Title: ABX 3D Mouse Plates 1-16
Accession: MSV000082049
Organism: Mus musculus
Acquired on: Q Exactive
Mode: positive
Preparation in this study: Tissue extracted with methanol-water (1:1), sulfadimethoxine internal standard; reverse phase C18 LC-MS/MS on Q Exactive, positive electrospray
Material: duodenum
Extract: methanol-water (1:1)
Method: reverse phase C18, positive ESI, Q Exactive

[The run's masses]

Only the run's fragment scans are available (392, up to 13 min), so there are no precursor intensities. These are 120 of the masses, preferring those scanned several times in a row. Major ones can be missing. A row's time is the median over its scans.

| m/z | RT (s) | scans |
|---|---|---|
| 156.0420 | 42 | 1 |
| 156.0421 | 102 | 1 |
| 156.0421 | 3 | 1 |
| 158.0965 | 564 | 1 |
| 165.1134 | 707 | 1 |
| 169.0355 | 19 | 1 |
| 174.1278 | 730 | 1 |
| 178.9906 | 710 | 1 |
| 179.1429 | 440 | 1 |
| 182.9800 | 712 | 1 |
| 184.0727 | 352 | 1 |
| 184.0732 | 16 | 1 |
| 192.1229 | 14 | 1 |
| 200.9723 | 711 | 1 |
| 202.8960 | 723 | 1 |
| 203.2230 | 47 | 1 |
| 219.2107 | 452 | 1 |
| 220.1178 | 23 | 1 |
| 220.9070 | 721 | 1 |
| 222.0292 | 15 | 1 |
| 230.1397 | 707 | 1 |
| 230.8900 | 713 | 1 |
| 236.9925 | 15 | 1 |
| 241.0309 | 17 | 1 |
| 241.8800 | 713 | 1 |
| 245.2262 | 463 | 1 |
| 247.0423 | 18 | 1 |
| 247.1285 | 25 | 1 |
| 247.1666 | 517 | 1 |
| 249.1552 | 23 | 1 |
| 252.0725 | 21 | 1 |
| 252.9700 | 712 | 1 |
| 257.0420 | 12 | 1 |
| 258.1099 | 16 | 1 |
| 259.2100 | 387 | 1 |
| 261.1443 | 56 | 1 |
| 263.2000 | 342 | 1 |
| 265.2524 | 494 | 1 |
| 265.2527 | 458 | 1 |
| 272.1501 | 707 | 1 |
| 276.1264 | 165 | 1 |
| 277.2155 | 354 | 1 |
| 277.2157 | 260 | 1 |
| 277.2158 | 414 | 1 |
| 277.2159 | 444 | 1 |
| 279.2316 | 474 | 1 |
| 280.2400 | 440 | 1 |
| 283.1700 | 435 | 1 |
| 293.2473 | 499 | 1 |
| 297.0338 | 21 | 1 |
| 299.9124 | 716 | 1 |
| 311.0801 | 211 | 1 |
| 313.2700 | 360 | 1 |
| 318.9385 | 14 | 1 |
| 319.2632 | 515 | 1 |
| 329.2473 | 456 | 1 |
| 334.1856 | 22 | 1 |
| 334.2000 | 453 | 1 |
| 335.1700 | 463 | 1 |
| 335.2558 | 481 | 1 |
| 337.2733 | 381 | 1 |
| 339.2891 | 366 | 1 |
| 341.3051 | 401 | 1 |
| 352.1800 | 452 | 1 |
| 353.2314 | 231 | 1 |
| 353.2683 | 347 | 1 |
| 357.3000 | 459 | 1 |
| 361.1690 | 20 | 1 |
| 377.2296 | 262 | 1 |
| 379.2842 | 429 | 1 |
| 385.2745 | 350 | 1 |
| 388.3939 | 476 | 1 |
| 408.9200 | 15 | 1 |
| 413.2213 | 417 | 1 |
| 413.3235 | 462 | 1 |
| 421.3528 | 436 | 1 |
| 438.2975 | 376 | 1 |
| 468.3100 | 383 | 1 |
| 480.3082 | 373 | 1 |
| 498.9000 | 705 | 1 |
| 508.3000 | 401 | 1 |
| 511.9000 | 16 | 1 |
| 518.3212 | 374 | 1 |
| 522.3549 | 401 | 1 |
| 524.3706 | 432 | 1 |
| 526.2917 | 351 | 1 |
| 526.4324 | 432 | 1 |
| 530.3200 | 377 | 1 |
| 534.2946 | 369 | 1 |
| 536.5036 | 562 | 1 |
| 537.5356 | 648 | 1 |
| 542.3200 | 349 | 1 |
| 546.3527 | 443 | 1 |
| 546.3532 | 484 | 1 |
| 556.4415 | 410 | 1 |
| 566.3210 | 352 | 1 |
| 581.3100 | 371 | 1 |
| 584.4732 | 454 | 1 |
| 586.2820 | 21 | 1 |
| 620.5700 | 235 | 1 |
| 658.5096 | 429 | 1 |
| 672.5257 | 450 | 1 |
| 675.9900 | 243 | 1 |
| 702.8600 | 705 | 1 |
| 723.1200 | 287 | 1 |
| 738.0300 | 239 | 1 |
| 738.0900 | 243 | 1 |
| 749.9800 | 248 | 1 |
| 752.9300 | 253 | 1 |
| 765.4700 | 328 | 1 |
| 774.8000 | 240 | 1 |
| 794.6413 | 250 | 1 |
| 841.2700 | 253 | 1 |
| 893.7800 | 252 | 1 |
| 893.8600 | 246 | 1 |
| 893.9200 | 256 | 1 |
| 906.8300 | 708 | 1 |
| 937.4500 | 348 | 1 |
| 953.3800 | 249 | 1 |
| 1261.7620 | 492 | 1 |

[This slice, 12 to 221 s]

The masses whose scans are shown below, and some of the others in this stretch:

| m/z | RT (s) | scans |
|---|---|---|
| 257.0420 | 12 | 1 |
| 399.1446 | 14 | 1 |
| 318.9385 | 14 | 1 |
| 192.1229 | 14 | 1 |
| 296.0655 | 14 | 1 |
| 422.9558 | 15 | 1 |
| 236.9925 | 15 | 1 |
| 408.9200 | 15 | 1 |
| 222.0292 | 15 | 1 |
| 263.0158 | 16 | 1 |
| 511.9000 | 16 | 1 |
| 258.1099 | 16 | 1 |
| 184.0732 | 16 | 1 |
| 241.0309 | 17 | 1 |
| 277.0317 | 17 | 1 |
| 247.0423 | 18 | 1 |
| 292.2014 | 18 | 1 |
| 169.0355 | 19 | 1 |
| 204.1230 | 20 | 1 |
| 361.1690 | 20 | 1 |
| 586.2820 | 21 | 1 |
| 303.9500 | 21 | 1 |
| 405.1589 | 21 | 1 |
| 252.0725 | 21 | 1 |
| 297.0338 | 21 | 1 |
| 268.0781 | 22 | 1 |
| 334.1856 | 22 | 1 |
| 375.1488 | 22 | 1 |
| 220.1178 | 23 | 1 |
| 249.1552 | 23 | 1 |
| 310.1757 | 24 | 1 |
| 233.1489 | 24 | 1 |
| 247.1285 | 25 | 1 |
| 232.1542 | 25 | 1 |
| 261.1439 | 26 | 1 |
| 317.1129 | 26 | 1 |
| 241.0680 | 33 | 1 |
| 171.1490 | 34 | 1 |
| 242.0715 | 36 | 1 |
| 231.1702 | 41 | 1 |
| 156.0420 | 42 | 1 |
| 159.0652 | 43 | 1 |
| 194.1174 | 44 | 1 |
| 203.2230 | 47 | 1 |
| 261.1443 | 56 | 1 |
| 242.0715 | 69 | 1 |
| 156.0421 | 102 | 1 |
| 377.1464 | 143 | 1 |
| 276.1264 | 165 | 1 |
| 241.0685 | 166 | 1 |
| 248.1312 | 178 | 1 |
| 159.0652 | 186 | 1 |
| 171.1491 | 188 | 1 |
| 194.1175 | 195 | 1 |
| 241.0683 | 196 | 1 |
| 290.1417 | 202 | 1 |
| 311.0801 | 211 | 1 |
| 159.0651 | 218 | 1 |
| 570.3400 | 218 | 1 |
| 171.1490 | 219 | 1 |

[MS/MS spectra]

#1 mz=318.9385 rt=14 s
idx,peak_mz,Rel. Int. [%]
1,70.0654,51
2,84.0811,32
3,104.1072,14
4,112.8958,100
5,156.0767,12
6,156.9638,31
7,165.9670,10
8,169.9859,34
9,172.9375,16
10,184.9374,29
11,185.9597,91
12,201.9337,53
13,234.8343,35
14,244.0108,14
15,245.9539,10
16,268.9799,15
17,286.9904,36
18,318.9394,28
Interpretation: Reads as inorganic or metal-containing ion.

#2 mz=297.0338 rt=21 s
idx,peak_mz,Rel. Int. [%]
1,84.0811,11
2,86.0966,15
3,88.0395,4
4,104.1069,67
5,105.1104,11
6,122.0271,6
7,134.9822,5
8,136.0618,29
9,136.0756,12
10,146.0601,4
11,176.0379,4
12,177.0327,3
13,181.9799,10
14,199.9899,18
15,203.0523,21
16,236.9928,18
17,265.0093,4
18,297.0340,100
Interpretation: By mass alone: 88.0395 C3H6NO2+, 86.0966 C5H12N+, 84.0811 C5H10N+. Commonly read as 86.0966 (leucine or isoleucine immonium), 84.0811 (lysine or pipecolate immonium), though other structures fit.

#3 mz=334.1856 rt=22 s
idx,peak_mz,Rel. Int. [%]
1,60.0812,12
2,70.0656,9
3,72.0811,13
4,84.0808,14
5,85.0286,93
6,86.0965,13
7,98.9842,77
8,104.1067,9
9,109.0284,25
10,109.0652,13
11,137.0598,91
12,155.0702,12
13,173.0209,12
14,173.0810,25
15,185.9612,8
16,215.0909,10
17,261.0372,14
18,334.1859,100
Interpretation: A weak lead: CAR 8:1;O3, C15H27NO7, [M+H]+.
Peaks:
- 60.0812: C3H10N+
- 70.0656: C4H8N+
- 72.0811: C4H10N+
- 84.0808: C5H10N+
- 85.0286: C4H5O2+
- 86.0965: C5H12N+
- 104.1067: C5H14NO+
- 109.0284: C6H5O2+
- 109.0652: C7H9O+
- 137.0598: C8H9O2+
- 155.0702: C8H11O3+
- 173.0810: C8H13O4+
- 215.0909: C10H15O5+
- 334.1859: C15H28NO7+ precursor

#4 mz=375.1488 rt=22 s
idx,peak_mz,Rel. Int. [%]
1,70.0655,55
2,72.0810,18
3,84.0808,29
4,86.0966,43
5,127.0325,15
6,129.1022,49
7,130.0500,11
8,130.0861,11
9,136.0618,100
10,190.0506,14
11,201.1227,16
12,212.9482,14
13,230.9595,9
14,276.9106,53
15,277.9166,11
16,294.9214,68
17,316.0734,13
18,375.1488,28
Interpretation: By mass alone: 136.0618 C5H6N5+, 130.0861 C6H12NO2+, 130.0500 C5H8NO3+, 129.1022 C6H13N2O+, 86.0966 C5H12N+, 84.0808 C5H10N+, 72.0810 C4H10N+, 70.0655 C4H8N+. Commonly read as 136.0618 (protonated adenine), 86.0966 (leucine or isoleucine immonium), 84.0808 (lysine or pipecolate immonium), though other structures fit.

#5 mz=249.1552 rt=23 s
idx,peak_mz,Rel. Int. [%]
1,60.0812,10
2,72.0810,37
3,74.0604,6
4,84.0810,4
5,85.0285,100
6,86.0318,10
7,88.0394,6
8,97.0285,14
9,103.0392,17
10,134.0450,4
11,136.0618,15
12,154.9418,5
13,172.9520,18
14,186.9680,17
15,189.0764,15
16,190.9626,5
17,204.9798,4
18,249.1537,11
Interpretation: By mass alone: 136.0618 C5H6N5+, 88.0394 C3H6NO2+, 74.0604 C3H8NO+, 72.0810 C4H10N+, 60.0812 C3H10N+. Commonly read as 136.0618 (protonated adenine), though other structures fit.

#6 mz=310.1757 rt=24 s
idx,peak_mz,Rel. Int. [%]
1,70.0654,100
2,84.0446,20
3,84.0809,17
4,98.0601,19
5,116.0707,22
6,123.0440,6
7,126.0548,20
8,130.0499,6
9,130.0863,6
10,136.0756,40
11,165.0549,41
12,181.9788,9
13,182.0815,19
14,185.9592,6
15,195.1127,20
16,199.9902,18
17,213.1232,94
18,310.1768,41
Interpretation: Likely Pro-Pro-Pro, O=C(O)C1CCCN1C(=O)C1CCCN1C(=O)C1CCCN1 or a close isomer (C15H23N3O4, [M+H]+). Likely class: Polypeptides.
Peaks:
- 70.0654: C4H8N+
- 84.0446: C4H6NO+
- 84.0809: C5H10N+
- 98.0601: C5H8NO+
- 116.0707: C5H10NO2+
- 123.0440: C7H7O2+
- 126.0548: C6H8NO2+
- 130.0499: C5H8NO3+
- 130.0863: C6H12NO2+
- 136.0756: C8H10NO+
- 165.0549: C9H9O3+
- 182.0815: C9H12NO3+
- 195.1127: C10H15N2O2+
- 213.1232: C10H17N2O3+ (loss of C5H7NO)
- 310.1768: C15H24N3O4+ precursor

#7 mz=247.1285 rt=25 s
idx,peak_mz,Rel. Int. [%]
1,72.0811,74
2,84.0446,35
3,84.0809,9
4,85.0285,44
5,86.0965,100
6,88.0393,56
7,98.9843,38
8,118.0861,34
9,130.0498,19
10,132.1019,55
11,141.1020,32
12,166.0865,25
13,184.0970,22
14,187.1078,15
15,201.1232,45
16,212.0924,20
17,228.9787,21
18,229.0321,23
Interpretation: C10H19N2O5+; most likely C10H18N2O5 as [M+H]+. No structure assigned. Likely class: Carboxylic acids and derivatives. A better scan would help confirm this.
Candidates for C10H18N2O5 [M+H]+, with the chance of each:
- gamma-glutamylvaline, CC(C)C(NC(=O)CCC(N)C(=O)O)C(=O)O, p=0.32
- H-glu-val-oh, CC(C)C(NC(=O)C(N)CCC(=O)O)C(=O)O, p=0.05
- 2-amino-5-[[(1S)-1-carboxybutyl]amino]-5-oxopentanoic acid, CCCC(NC(=O)CCC(N)C(=O)O)C(=O)O, p=0.05
- something else, p=0.58
Peaks:
- 72.0811: C4H10N+
- 84.0446: C4H6NO+
- 84.0809: C5H10N+
- 85.0285: C4H5O2+
- 86.0965: C5H12N+
- 88.0393: C3H6NO2+
- 118.0861: C5H12NO2+
- 130.0498: C5H8NO3+
- 132.1019: C6H14NO2+
- 141.1020: C7H13N2O+
- 166.0865: C9H12NO2+
- 184.0970: C9H14NO3+ (loss of CH5NO2)
- 187.1078: C8H15N2O3+ (loss of C2H4O2)
- 201.1232: C9H17N2O3+ (loss of CH2O2)
- 212.0924: C10H14NO4+ (loss of H2O + NH3)

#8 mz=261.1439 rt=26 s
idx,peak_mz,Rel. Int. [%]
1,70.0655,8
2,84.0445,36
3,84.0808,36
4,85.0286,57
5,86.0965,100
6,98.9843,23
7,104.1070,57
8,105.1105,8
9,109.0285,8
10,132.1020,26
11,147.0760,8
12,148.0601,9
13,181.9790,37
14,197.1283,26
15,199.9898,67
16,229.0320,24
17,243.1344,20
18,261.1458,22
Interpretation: C11H21N2O5+; most likely C11H20N2O5 as [M+H]+. No structure assigned. Likely class: Carboxylic acids and derivatives.
Peaks:
- 70.0655: C4H8N+
- 84.0445: C4H6NO+
- 84.0808: C5H10N+
- 85.0286: C4H5O2+
- 86.0965: C5H12N+
- 104.1070: C5H14NO+
- 109.0285: C6H5O2+
- 132.1020: C6H14NO2+
- 147.0760: C5H11N2O3+
- 148.0601: C5H10NO4+
- 197.1283: C10H17N2O2+ (loss of CH2O2 + H2O)
- 243.1344: C11H19N2O4+ (loss of H2O)
- 261.1458: C11H21N2O5+ precursor

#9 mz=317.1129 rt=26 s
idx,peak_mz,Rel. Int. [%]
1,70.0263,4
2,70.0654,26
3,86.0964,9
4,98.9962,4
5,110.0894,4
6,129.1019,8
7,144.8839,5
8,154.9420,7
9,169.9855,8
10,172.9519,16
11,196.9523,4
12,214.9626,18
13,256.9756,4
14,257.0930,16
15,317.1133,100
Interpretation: Precursor loses C2H4O2 to 257.0930. By mass alone: 86.0964 C5H12N+, 70.0654 C4H8N+. Commonly read as 86.0964 (leucine or isoleucine immonium), 70.0654 (proline immonium), though other structures fit.

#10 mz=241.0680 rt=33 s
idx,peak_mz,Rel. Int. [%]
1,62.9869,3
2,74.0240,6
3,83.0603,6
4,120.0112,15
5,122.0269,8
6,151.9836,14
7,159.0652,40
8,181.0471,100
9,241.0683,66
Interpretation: [M+Na]+ of C9H14O6, probably triacetin, CC(=O)OCC(COC(C)=O)OC(C)=O.
Candidates for C9H14O6 [M+Na]+, with the chance of each:
- triacetin, CC(=O)OCC(COC(C)=O)OC(C)=O, p=0.83
- something else, p=0.17
Peaks:
- 159.0652: C7H11O4+ (loss of C2H3NaO2)
- 181.0471: C7H10NaO4+ (loss of C2H4O2)
- 241.0683: C9H14NaO6+ precursor

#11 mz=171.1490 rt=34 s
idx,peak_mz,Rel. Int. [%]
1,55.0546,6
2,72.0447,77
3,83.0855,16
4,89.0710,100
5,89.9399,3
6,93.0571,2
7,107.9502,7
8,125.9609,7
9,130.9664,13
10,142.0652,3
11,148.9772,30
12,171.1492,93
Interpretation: C9H19N2O+; most likely C9H18N2O as [M+H]+. No structure assigned.
Candidates for C9H18N2O [M+H]+, with the chance of each:
- 3-Cyclohexyl-1,1-dimethylurea, CN(C)C(=O)NC1CCCCC1, p=0.27
- something else, p=0.73
Peaks:
- 55.0546: C4H7+
- 72.0447: C3H6NO+ (loss of C6H13N)
- 83.0855: C6H11+ (loss of C3H8N2O)
- 89.0710: C3H9N2O+ (loss of C6H10)
- 171.1492: C9H19N2O+ precursor

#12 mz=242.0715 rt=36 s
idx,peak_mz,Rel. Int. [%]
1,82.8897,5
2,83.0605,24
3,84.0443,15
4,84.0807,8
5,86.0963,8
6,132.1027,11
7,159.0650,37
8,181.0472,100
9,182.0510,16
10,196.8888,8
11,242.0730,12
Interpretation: Likely triacetin, CC(=O)OCC(COC(C)=O)OC(C)=O or a close isomer (C9H14O6, [M+Na]+). What was isolated is the M+1 isotope of that ion.

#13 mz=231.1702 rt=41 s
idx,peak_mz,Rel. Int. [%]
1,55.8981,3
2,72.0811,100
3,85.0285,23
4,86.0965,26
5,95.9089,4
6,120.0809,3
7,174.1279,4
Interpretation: C11H23N2O3+; most likely C11H22N2O3 as [M+H]+. No structure assigned. Likely class: Carboxylic acids and derivatives.
Candidates for C11H22N2O3 [M+H]+, with the chance of each:
- Valylleucine, CC(C)CC(NC(=O)C(N)C(C)C)C(=O)O, p=0.07
- ValylIsoleucine, CCC(C)C(NC(=O)C(N)C(C)C)C(=O)O, p=0.07
- something else, p=0.86
Peaks:
- 72.0811: C4H10N+
- 85.0285: C4H5O2+
- 86.0965: C5H12N+

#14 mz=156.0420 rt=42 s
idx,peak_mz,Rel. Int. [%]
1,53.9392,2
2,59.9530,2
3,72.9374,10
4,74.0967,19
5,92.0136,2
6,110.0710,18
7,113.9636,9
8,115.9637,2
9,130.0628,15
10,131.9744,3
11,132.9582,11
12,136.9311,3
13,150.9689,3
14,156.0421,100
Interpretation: Reads as inorganic or metal-containing ion. A better scan would help confirm this.

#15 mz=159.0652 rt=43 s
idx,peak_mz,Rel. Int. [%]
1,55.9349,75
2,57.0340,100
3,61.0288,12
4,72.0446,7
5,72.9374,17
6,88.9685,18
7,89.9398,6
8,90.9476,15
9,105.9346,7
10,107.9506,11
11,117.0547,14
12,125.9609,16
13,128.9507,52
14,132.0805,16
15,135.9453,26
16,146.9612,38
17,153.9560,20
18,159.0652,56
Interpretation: Best ion formula, uncertain: C7H11O4+. Some main peaks are unassigned, so the spectrum may be mixed.

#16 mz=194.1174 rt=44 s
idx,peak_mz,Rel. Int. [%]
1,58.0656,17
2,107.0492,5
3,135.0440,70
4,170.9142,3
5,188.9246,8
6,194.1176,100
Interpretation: Tentatively (4-carboxyphenyl)methyl-trimethylazanium, C[N+](C)(C)Cc1ccc(C(=O)O)cc1 (C11H16NO2, [M]+).
Candidates for C11H16NO2 [M]+, with the chance of each:
- (4-carboxyphenyl)methyl-trimethylazanium, C[N+](C)(C)Cc1ccc(C(=O)O)cc1, p=0.57
- (3-carboxyphenyl)methyl-trimethylazanium, C[N+](C)(C)Cc1cccc(C(=O)O)c1, p=0.06
- something else, p=0.37
Peaks:
- 58.0656: C3H8N+
- 107.0492: C7H7O+ (loss of C4H9NO)
- 135.0440: C8H7O2+ (loss of C3H9N)
- 194.1176: C11H16NO2+ precursor

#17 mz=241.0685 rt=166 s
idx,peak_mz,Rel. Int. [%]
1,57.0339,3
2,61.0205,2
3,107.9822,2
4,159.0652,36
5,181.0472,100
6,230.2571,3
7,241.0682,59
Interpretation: [M+Na]+ of C9H14O6, probably triacetin, CC(=O)OCC(COC(C)=O)OC(C)=O. Likely class: Glycerolipids.
Candidates for C9H14O6 [M+Na]+, with the chance of each:
- triacetin, CC(=O)OCC(COC(C)=O)OC(C)=O, p=0.78
- something else, p=0.22
Peaks:
- 159.0652: C7H11O4+ (loss of C2H3NaO2)
- 181.0472: C7H10NaO4+ (loss of C2H4O2)
- 241.0682: C9H14NaO6+ precursor

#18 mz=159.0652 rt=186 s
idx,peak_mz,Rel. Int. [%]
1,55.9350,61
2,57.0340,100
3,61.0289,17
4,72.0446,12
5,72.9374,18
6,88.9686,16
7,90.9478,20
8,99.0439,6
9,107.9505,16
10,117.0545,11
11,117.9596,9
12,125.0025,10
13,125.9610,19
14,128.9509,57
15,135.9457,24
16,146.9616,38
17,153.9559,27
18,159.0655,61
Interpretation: Best ion formula, uncertain: C7H11O4+.

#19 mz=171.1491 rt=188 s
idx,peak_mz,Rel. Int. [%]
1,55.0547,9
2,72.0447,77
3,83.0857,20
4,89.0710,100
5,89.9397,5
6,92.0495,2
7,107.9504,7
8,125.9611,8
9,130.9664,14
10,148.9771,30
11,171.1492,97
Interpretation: C9H19N2O+; most likely C9H18N2O as [M+H]+. No structure assigned.
Candidates for C9H18N2O [M+H]+, with the chance of each:
- 3-Cyclohexyl-1,1-dimethylurea, CN(C)C(=O)NC1CCCCC1, p=0.28
- something else, p=0.72
Peaks:
- 55.0547: C4H7+
- 72.0447: C3H6NO+ (loss of C6H13N)
- 83.0857: C6H11+ (loss of C3H8N2O)
- 89.0710: C3H9N2O+ (loss of C6H10)
- 171.1492: C9H19N2O+ precursor

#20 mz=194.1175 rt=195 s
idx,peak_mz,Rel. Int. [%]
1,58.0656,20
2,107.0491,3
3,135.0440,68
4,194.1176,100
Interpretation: Tentatively (4-carboxyphenyl)methyl-trimethylazanium, C[N+](C)(C)Cc1ccc(C(=O)O)cc1 (C11H16NO2, [M]+).
Candidates for C11H16NO2 [M]+, with the chance of each:
- (4-carboxyphenyl)methyl-trimethylazanium, C[N+](C)(C)Cc1ccc(C(=O)O)cc1, p=0.58
- (3-carboxyphenyl)methyl-trimethylazanium, C[N+](C)(C)Cc1cccc(C(=O)O)c1, p=0.06
- something else, p=0.36
Peaks:
- 58.0656: C3H8N+
- 107.0491: C7H7O+ (loss of C4H9NO)
- 135.0440: C8H7O2+ (loss of C3H9N)
- 194.1176: C11H16NO2+ precursor

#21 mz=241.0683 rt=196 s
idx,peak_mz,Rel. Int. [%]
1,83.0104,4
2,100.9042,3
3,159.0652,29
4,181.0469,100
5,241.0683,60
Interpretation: Tentatively triacetin, CC(=O)OCC(COC(C)=O)OC(C)=O (C9H14O6, [M+Na]+). Likely class: Glycerolipids.
Candidates for C9H14O6 [M+Na]+, with the chance of each:
- triacetin, CC(=O)OCC(COC(C)=O)OC(C)=O, p=0.69
- something else, p=0.31
Peaks:
- 159.0652: C7H11O4+ (loss of C2H3NaO2)
- 181.0469: C7H10NaO4+ (loss of C2H4O2)
- 241.0683: C9H14NaO6+ precursor

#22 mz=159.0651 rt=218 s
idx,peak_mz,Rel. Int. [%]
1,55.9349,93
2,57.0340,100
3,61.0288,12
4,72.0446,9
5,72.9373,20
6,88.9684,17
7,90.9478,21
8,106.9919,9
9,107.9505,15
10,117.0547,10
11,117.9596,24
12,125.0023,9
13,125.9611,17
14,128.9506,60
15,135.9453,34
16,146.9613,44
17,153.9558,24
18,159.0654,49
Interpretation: Best ion formula, uncertain: C7H11O4+. Some main peaks are unassigned, so the spectrum may be mixed.

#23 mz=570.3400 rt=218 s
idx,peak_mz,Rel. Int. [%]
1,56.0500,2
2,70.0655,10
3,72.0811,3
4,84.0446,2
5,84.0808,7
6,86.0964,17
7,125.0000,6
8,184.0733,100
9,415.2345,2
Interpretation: A weak lead: LPC 18:1;O3, C26H52NO10P, [M+H]+. This ion alone may not settle the call.
Peaks:
- 70.0655: C4H8N+
- 84.0808: C5H10N+
- 86.0964: C5H12N+
- 125.0000: C2H6O4P+
- 184.0733: C5H15NO4P+

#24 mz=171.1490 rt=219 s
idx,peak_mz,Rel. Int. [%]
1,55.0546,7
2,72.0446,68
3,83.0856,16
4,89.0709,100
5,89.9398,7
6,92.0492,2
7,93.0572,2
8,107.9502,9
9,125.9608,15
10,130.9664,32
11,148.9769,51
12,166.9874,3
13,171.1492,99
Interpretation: Tentatively 3-Cyclohexyl-1,1-dimethylurea, CN(C)C(=O)NC1CCCCC1 or a related isomer (C9H18N2O, [M+H]+).
Candidates for C9H18N2O [M+H]+, with the chance of each:
- 3-Cyclohexyl-1,1-dimethylurea, CN(C)C(=O)NC1CCCCC1, p=0.35
- something else, p=0.65
Peaks:
- 55.0546: C4H7+
- 72.0446: C3H6NO+ (loss of C6H13N)
- 83.0856: C6H11+ (loss of C3H8N2O)
- 89.0709: C3H9N2O+ (loss of C6H10)
- 171.1492: C9H19N2O+ precursor

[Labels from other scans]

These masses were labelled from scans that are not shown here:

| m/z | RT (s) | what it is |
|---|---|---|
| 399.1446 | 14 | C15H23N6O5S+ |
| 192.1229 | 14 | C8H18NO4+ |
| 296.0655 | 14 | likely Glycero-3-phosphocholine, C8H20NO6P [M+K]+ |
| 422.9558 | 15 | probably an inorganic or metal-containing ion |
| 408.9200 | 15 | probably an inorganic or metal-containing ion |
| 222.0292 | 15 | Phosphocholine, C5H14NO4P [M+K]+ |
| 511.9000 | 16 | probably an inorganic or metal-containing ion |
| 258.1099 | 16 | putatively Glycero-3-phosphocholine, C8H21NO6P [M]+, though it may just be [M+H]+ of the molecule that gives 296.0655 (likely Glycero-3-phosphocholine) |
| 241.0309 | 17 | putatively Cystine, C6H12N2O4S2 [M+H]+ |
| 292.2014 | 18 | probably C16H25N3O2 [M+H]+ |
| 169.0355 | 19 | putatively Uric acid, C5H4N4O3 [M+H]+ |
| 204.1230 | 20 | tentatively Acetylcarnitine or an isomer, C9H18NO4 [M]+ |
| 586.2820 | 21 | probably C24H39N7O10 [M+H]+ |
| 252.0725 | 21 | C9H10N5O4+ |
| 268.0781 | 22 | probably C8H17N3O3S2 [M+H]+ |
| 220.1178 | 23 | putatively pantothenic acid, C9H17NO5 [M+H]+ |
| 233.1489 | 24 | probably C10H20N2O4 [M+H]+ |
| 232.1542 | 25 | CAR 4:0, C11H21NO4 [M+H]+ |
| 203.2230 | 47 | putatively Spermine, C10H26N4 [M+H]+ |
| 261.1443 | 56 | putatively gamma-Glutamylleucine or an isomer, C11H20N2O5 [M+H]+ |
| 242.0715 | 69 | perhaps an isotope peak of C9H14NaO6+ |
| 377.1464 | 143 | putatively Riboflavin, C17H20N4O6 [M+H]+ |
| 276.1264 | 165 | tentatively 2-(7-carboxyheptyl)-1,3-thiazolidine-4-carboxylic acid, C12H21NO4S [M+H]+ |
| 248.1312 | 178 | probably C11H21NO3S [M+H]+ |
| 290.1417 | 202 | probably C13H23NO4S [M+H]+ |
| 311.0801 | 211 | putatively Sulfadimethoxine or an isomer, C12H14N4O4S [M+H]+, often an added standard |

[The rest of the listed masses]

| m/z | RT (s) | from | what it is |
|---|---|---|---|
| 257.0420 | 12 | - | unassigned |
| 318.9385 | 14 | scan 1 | probably an inorganic or metal-containing ion |
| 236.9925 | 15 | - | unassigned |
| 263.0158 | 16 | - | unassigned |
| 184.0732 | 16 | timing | probably [M+H]+ of the molecule that gives 222.0292 (Phosphocholine) |
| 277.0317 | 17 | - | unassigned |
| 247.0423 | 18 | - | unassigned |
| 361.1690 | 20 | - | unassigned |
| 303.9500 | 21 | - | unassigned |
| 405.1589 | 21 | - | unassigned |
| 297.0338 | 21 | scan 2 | unassigned |
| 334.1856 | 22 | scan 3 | tentatively CAR 8:1;O3, C15H27NO7 [M+H]+ |
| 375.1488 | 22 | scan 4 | unassigned |
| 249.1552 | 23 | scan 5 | unassigned |
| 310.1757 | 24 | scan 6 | likely Pro-Pro-Pro or an isomer, C15H23N3O4 [M+H]+ |
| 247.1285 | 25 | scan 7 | probably C10H18N2O5 [M+H]+ |
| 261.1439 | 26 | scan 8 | probably C11H20N2O5 [M+H]+ |
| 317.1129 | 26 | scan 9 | unassigned |
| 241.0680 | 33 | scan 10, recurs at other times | likely triacetin, C9H14O6 [M+Na]+ (perhaps background, or a peak's tail) |
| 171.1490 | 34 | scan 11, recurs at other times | probably C9H18N2O [M+H]+ (perhaps background, or a peak's tail) |
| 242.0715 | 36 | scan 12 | perhaps an isotope peak of C9H14NaO6+ |
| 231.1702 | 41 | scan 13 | probably C11H22N2O3 [M+H]+ |
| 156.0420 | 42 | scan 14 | probably an inorganic or metal-containing ion |
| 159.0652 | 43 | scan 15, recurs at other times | tentatively C7H11O4+ (the spectrum may be mixed) (perhaps background, or a peak's tail) |
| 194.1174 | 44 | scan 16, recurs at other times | tentatively (4-carboxyphenyl)methyl-trimethylazanium, C11H16NO2 [M]+, usually a lab contaminant (perhaps background, or a peak's tail) |
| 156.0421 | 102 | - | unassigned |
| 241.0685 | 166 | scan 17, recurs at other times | likely triacetin, C9H14O6 [M+Na]+ (perhaps background, or a peak's tail) |
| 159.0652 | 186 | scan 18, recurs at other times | tentatively C7H11O4+ (perhaps background, or a peak's tail) |
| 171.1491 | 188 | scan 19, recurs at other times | probably C9H18N2O [M+H]+ (perhaps background, or a peak's tail) |
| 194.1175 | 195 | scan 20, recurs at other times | tentatively (4-carboxyphenyl)methyl-trimethylazanium, C11H16NO2 [M]+, usually a lab contaminant (perhaps background, or a peak's tail) |
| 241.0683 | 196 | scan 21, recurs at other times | tentatively triacetin, C9H14O6 [M+Na]+ (perhaps background, or a peak's tail) |
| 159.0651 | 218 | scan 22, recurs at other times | tentatively C7H11O4+ (the spectrum may be mixed) (perhaps background, or a peak's tail) |
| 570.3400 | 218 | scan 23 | tentatively LPC 18:1;O3, C26H52NO10P [M+H]+ |
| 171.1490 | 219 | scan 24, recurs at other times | tentatively 3-Cyclohexyl-1,1-dimethylurea or an isomer, C9H18N2O [M+H]+ (perhaps background, or a peak's tail) |

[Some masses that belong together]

- At 15 s, 2 masses probably come from one molecule, Phosphocholine (C5H14NO4P): 222.0292 [M+K]+ and 184.0732 [M+H]+.